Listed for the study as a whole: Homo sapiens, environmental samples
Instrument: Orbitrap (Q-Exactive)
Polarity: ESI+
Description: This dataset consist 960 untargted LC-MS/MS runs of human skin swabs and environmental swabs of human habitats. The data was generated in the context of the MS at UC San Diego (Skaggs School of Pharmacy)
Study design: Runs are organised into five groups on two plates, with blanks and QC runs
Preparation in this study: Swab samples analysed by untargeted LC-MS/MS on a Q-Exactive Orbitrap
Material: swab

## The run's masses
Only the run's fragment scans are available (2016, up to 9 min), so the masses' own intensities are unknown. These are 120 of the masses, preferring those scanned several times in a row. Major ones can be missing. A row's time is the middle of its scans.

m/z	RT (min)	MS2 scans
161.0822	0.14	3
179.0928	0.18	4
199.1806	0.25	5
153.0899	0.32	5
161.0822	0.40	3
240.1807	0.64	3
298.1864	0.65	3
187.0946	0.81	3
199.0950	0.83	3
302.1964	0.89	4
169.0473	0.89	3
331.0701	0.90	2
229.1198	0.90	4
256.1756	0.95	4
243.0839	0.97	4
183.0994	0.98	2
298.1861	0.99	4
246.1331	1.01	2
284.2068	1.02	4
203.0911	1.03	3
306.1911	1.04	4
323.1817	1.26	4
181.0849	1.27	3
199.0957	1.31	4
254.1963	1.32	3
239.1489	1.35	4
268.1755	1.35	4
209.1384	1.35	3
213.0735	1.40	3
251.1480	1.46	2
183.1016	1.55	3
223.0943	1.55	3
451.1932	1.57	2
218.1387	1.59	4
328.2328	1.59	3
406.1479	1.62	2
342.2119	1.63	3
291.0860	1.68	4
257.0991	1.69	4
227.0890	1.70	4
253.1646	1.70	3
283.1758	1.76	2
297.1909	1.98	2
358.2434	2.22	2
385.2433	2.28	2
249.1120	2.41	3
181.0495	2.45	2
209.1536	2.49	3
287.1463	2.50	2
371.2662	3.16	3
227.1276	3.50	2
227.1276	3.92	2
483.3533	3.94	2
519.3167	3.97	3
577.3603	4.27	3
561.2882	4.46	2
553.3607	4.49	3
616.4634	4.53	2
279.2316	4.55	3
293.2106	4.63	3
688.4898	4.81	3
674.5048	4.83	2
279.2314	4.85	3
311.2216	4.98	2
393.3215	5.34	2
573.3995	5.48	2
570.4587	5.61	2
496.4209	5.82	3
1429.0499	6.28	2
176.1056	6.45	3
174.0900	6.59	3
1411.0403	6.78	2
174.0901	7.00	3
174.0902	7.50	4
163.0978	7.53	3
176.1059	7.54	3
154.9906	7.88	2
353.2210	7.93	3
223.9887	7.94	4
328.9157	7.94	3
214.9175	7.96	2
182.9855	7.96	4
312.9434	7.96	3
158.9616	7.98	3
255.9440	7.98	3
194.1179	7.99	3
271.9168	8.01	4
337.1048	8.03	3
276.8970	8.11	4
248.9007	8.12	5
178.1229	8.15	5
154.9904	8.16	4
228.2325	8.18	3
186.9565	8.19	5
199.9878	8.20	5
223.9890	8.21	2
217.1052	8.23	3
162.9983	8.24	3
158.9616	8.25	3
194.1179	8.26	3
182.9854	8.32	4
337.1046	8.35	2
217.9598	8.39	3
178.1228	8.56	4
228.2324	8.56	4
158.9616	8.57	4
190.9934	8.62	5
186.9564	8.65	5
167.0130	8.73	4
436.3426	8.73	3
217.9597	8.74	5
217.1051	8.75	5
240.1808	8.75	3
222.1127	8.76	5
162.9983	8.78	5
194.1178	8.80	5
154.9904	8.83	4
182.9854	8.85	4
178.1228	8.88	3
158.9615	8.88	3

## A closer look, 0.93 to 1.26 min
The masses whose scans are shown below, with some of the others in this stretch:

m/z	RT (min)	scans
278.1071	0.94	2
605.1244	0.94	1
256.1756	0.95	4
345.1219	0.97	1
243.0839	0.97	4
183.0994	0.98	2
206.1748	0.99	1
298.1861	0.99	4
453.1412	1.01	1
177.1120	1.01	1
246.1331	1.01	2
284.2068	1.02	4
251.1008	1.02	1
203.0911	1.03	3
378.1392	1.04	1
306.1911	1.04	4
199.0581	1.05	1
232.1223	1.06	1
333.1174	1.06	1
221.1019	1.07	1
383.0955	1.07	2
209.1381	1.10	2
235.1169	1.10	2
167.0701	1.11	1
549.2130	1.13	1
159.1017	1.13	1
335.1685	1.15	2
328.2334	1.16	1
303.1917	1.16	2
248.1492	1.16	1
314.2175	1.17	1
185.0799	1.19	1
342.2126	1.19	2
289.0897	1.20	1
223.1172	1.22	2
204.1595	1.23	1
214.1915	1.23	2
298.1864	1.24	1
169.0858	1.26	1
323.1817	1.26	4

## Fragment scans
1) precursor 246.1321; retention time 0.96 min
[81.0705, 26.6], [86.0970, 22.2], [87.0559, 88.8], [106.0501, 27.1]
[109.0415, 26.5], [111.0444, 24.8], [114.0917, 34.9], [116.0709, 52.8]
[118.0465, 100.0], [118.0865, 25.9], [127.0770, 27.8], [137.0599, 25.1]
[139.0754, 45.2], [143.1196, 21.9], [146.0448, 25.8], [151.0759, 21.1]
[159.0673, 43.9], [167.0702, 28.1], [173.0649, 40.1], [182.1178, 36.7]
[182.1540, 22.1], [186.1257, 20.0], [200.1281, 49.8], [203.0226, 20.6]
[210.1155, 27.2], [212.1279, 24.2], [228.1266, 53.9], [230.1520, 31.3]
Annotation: Mass differences fit CH2O2 to 200.1281. Low-mass fragments fit 116.0709 C5H10NO2+, 114.0917 C6H12NO+, 106.0501 C3H8NO3+, 87.0559 C3H7N2O+, 81.0705 C6H9+. No formula scored well. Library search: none.

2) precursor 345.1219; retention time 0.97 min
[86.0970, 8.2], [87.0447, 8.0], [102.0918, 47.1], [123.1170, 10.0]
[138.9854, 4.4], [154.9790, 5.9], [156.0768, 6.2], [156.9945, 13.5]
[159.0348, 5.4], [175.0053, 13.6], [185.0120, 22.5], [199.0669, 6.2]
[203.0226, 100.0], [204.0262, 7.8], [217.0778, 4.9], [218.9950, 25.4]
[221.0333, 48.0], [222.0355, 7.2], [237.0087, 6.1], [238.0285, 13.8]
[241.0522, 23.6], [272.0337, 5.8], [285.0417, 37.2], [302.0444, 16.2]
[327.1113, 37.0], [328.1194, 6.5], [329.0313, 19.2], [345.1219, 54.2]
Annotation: Mass differences fit H2O to 327.1113. Low-mass fragments fit 156.0768 C6H10N3O2+, 123.1170 C9H15+, 102.0918 C5H12NO+, 87.0447 C4H7O2+, 86.0970 C5H12N+. No formula scored well. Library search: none.

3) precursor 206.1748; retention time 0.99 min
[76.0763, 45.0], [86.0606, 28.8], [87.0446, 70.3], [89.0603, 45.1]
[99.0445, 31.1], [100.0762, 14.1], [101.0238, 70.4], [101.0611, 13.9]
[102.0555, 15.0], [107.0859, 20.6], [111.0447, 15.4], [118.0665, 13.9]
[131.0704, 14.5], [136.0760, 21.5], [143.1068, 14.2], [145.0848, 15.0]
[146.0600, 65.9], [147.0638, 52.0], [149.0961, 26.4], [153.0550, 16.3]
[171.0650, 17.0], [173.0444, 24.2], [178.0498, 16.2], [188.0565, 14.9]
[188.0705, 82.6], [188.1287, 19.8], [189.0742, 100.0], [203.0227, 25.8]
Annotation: Fragments: 99.0445 C5H7O2+, 89.0603 C4H9O2+, 87.0446 C4H7O2+. Best ion formula, uncertain: C10H24NO3+. Much of the strong signal is not assigned to this ion.

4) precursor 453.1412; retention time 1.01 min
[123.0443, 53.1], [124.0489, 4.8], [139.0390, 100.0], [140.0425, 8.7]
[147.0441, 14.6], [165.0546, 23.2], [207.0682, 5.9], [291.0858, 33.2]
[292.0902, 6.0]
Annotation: Fragment formulas: 291.0858 C15H15O6+, 139.0390 C7H7O3+, 123.0443 C7H7O2+. Tentatively Catechin 7-O-glucopyranoside, OCC1OC(Oc2cc(O)c3c(c2)OC(c2ccc(O)c(O)c2)C(O)C3)C(O)C(O)C1O or a related isomer (C21H24O11, [M+H]+). Estimated probability 0.50. Class: Flavonoids.

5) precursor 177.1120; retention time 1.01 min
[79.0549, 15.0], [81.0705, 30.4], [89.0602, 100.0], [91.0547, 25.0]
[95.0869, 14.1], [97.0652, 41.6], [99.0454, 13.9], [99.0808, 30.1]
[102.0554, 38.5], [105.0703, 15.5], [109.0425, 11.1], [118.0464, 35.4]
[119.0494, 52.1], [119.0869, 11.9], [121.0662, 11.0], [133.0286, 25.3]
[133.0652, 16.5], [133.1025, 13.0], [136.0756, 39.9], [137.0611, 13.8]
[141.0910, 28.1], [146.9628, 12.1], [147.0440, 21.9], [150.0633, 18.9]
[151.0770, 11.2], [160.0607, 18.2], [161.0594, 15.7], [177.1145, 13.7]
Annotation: Mass differences fit 2 H2O to 141.0910. Fragment formulas: 97.0652 C6H9O+, 89.0602 C4H9O2+, 81.0705 C6H9+. Composition C8H17O4+; not identified further.

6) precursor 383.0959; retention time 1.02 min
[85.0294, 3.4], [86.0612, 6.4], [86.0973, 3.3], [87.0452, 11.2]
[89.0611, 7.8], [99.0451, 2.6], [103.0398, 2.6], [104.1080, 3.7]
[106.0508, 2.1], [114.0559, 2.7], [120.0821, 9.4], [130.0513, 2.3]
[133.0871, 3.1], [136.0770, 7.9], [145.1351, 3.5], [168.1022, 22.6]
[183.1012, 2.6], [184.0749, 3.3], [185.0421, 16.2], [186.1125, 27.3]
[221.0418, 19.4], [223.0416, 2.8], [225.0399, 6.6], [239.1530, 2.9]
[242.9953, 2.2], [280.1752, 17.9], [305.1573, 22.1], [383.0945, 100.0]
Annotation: Low-mass fragments fit 114.0559 C5H8NO2+, 106.0508 C3H8NO3+, 103.0398 C4H7O3+, 86.0973 C5H12N+. No formula scored well. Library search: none.

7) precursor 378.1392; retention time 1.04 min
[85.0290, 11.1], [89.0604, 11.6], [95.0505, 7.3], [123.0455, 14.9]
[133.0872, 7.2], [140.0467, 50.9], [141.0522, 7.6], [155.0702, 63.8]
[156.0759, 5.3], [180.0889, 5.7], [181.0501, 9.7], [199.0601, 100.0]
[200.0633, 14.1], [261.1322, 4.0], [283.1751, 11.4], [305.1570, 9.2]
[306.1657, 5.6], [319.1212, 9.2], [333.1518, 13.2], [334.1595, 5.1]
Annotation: Likely Glucosyringic acid, COc1cc(C(=O)O)cc(OC)c1OC1OC(CO)C(O)C(O)C1O or a close isomer (C15H20O10, [M+NH4]+). Estimated probability 0.88. Class: Tannins. A better scan would help confirm this.
Candidates for C15H20O10 [M+NH4]+, with the chance of each:
Glucosyringic acid, COc1cc(C(=O)O)cc(OC)c1OC1OC(CO)C(O)C(O)C1O 32%
Benzoic acid + 1O, 2MeO, O-Hex, COc1cc(C(=O)OC2OC(CO)C(O)C(O)C2O)cc(OC)c1O 16%
other 52%

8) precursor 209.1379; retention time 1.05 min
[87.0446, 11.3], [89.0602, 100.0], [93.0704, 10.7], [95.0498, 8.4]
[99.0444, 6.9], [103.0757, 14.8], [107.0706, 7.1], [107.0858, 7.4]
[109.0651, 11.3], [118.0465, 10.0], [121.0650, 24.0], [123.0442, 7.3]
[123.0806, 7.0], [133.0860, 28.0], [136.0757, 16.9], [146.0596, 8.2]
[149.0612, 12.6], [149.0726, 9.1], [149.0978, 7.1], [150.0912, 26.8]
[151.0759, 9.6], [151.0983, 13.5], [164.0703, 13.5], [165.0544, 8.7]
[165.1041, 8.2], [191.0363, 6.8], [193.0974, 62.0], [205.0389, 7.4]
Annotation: Peaks explained: 121.0650 C8H9O+, 103.0757 C5H11O2+, 89.0602 C4H9O2+. C9H21O5+; most likely C9H20O5 as [M+H]+. No structure assigned. Estimated probability 0.86.
Candidates for C9H20O5 [M+H]+, with the chance of each:
COCCOCCOCCOCCO 24%
other 76%

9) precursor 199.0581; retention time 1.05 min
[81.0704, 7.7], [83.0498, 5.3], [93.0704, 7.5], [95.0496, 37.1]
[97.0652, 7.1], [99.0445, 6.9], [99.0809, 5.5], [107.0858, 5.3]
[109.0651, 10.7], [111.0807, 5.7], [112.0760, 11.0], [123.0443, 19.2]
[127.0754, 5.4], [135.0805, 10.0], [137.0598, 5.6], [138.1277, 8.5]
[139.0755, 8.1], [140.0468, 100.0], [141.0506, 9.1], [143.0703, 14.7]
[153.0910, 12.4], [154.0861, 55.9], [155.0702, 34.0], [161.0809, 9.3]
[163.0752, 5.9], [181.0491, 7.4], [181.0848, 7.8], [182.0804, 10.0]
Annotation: Low-mass fragments fit 99.0809 C6H11O+, 99.0445 C5H7O2+, 97.0652 C6H9O+, 83.0498 C5H7O+. No formula scored well. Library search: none.

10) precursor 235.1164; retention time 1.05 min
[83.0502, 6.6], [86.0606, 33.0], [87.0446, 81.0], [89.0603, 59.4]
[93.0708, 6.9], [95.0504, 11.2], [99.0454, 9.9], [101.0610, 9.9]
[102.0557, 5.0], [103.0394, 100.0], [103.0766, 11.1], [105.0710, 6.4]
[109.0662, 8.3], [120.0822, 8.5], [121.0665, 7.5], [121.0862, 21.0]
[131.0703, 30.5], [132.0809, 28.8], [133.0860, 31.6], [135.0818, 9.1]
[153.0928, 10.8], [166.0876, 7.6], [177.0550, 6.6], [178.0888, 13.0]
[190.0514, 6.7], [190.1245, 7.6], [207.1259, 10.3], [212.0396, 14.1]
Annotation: Best ion formula, uncertain: C10H19O6+. The call may need more than this one scan. Estimated probability 0.68.
Candidates, with the chance of each:
O=C1COCCOCCOCCOCCO1 as [M+H]+ (in silico) 8%
O=C(CO)OCCOCCOCCOCCO as [M+H-H2O]+ 3%
other 89%

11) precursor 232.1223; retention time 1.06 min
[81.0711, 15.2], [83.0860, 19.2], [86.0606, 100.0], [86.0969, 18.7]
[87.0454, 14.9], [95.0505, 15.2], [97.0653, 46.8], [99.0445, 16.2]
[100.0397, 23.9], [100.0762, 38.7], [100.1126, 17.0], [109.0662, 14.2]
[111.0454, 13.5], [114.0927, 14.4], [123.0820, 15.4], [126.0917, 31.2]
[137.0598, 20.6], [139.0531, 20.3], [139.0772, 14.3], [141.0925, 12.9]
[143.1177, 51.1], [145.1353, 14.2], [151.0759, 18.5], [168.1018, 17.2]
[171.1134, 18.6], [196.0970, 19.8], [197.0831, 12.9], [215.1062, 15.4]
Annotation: Low-mass fragments fit 126.0917 C7H12NO+, 100.0762 C5H10NO+, 97.0653 C6H9O+, 86.0606 C4H8NO+, 83.0860 C6H11+. No formula scored well. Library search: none.

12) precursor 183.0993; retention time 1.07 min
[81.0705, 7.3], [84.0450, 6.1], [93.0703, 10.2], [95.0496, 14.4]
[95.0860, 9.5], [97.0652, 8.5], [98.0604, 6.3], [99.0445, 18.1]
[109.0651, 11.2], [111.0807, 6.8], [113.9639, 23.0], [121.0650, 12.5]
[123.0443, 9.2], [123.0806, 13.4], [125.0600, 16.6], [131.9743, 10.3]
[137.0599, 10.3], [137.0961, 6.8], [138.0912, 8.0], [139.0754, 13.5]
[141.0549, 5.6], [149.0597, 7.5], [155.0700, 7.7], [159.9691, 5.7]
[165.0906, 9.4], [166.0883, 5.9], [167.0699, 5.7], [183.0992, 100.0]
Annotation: Low-mass fragments fit 125.0600 C7H9O2+, 123.0443 C7H7O2+, 111.0807 C7H11O+, 109.0651 C7H9O+. No formula scored well. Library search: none.

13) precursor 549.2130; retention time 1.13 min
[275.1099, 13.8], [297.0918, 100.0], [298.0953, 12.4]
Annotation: No formula scored well. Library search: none.

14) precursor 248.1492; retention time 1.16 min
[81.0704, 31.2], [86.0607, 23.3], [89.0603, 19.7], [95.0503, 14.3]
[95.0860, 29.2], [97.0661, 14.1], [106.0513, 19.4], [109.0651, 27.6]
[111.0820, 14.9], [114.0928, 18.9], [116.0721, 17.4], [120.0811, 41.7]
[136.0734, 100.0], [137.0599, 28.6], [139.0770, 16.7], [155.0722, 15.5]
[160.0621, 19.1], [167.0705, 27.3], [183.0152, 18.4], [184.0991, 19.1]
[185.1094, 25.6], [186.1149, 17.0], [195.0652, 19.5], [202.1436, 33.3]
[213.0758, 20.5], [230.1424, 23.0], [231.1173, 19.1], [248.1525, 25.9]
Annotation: Mass differences fit CH2O2 to 202.1436. Fragments: 202.1436 C10H20NO3+, 120.0811 C8H10N+. Composition C11H22NO5+; not identified further.

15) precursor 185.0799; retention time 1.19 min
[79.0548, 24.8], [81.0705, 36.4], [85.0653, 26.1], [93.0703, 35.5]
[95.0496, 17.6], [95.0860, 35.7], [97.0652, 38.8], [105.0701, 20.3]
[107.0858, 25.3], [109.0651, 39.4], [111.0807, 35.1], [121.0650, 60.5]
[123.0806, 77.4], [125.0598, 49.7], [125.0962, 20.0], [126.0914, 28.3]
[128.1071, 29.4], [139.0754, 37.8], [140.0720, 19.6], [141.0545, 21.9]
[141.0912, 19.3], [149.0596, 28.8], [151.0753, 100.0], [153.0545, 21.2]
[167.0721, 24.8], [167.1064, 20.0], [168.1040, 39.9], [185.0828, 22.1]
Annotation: Mass differences fit CH2O2 to 139.0754, C2H4O2 to 125.0598, CH2O2 + H2O to 121.0650, C2H2O3 to 111.0807. C9H13O4+; most likely C9H12O4 as [M+H]+. No structure assigned. A better scan would help confirm this. Estimated probability 0.78.
Candidates for C9H12O4 [M+H]+, with the chance of each:
Vanylglycol, COc1cc(C(O)CO)ccc1O 15%
[5-(methoxymethyl)furan-2-yl]methyl acetate, COCc1ccc(COC(C)=O)o1 6%
2-(dimethoxymethyl)benzene-1,4-diol, COC(OC)c1cc(O)ccc1O 5%
other 74%

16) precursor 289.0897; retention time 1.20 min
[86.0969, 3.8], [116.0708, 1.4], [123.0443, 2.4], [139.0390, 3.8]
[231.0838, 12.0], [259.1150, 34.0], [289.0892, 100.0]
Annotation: Low-mass fragments fit 123.0443 C7H7O2+, 86.0969 C5H12N+. No formula scored well. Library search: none.

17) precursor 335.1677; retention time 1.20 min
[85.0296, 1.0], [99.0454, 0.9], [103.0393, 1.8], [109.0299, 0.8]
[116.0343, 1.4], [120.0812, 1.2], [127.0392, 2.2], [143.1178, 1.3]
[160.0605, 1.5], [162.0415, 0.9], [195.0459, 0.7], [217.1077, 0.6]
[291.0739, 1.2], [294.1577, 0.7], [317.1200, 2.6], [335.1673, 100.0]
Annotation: Low-mass fragments fit 127.0392 C6H7O3+, 120.0812 C8H10N+, 116.0343 C4H6NO3+, 103.0393 C4H7O3+. Possible markers: 120.0812 (phenylalanine immonium). No formula scored well. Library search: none.

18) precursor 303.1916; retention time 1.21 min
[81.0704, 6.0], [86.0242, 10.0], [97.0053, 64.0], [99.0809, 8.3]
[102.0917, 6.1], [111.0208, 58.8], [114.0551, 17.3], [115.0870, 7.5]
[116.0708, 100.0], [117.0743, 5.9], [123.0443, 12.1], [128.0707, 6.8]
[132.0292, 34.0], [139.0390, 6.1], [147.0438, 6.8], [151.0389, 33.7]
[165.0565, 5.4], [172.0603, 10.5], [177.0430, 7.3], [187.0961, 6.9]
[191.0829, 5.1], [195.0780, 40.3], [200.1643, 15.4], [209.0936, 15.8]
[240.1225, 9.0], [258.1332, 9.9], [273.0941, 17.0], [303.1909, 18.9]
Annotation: C14H27N2O5+; most likely C14H26N2O5 as [M+H]+. No structure assigned. A better scan would help confirm this. Estimated probability 0.74.
Candidates for C14H26N2O5 [M+H]+, with the chance of each:
9-[[(1S)-4-amino-1-carboxybutyl]amino]-9-oxononanoic acid, NCCCC(NC(=O)CCCCCCCC(=O)O)C(=O)O 21%
other 79%

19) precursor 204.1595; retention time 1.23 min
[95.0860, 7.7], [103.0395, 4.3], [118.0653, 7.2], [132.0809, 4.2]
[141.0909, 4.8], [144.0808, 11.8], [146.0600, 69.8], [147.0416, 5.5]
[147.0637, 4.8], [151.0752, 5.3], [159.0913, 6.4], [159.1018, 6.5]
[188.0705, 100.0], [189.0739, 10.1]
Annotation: Best ion formula, uncertain: C10H22NO3+. A better scan would help confirm this. Much of the strong signal is not assigned to this ion.

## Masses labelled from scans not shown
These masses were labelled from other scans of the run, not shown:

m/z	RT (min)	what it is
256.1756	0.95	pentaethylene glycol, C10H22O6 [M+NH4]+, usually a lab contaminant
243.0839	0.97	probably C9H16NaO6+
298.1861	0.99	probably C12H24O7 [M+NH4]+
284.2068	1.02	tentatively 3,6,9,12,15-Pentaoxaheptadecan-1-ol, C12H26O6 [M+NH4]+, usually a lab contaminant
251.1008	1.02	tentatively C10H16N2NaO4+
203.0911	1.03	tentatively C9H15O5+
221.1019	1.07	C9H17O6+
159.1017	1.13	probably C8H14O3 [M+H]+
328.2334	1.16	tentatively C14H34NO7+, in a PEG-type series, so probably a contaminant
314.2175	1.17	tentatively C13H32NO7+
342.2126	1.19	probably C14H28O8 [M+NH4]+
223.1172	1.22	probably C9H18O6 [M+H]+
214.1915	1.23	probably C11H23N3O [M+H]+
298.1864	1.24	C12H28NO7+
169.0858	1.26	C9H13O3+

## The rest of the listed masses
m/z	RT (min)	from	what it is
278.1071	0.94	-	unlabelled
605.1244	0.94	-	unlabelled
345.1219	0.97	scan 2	unlabelled
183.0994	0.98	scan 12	unlabelled
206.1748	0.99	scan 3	tentatively C10H24NO3+ (the spectrum may be mixed)
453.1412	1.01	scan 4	tentatively Catechin 7-O-glucopyranoside or an isomer, C21H24O11 [M+H]+
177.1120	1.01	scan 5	probably C8H17O4+
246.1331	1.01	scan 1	unlabelled
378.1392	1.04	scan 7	likely Glucosyringic acid or an isomer, C15H20O10 [M+NH4]+
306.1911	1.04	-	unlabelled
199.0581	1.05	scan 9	unlabelled
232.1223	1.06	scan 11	unlabelled
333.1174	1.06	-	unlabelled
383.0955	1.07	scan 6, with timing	probably [M+Na]+ of the molecule that gives 378.1392 (likely Glucosyringic acid or an isomer)
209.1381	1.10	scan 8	probably C9H20O5 [M+H]+
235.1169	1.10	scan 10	tentatively C10H19O6+
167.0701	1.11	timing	probably [M+H-H2O]+ of the molecule that gives 185.0799 (C9H12O4)
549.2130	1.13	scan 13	unlabelled
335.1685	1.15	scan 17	unlabelled
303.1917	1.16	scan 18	probably C14H26N2O5 [M+H]+
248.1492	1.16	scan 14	probably C11H22NO5+
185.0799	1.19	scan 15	probably C9H12O4 [M+H]+
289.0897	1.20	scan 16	unlabelled
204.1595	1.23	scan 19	tentatively C10H22NO3+ (the spectrum may be mixed)
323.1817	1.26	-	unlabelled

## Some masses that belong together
- At 1.04 min, 2 masses probably come from one molecule, likely Glucosyringic acid or an isomer (C15H20O10): 378.1392 [M+NH4]+ and 383.0955 [M+Na]+.
- At 1.19 min, 2 masses probably come from one molecule, C9H12O4: 185.0799 [M+H]+ and 167.0701 [M+H-H2O]+.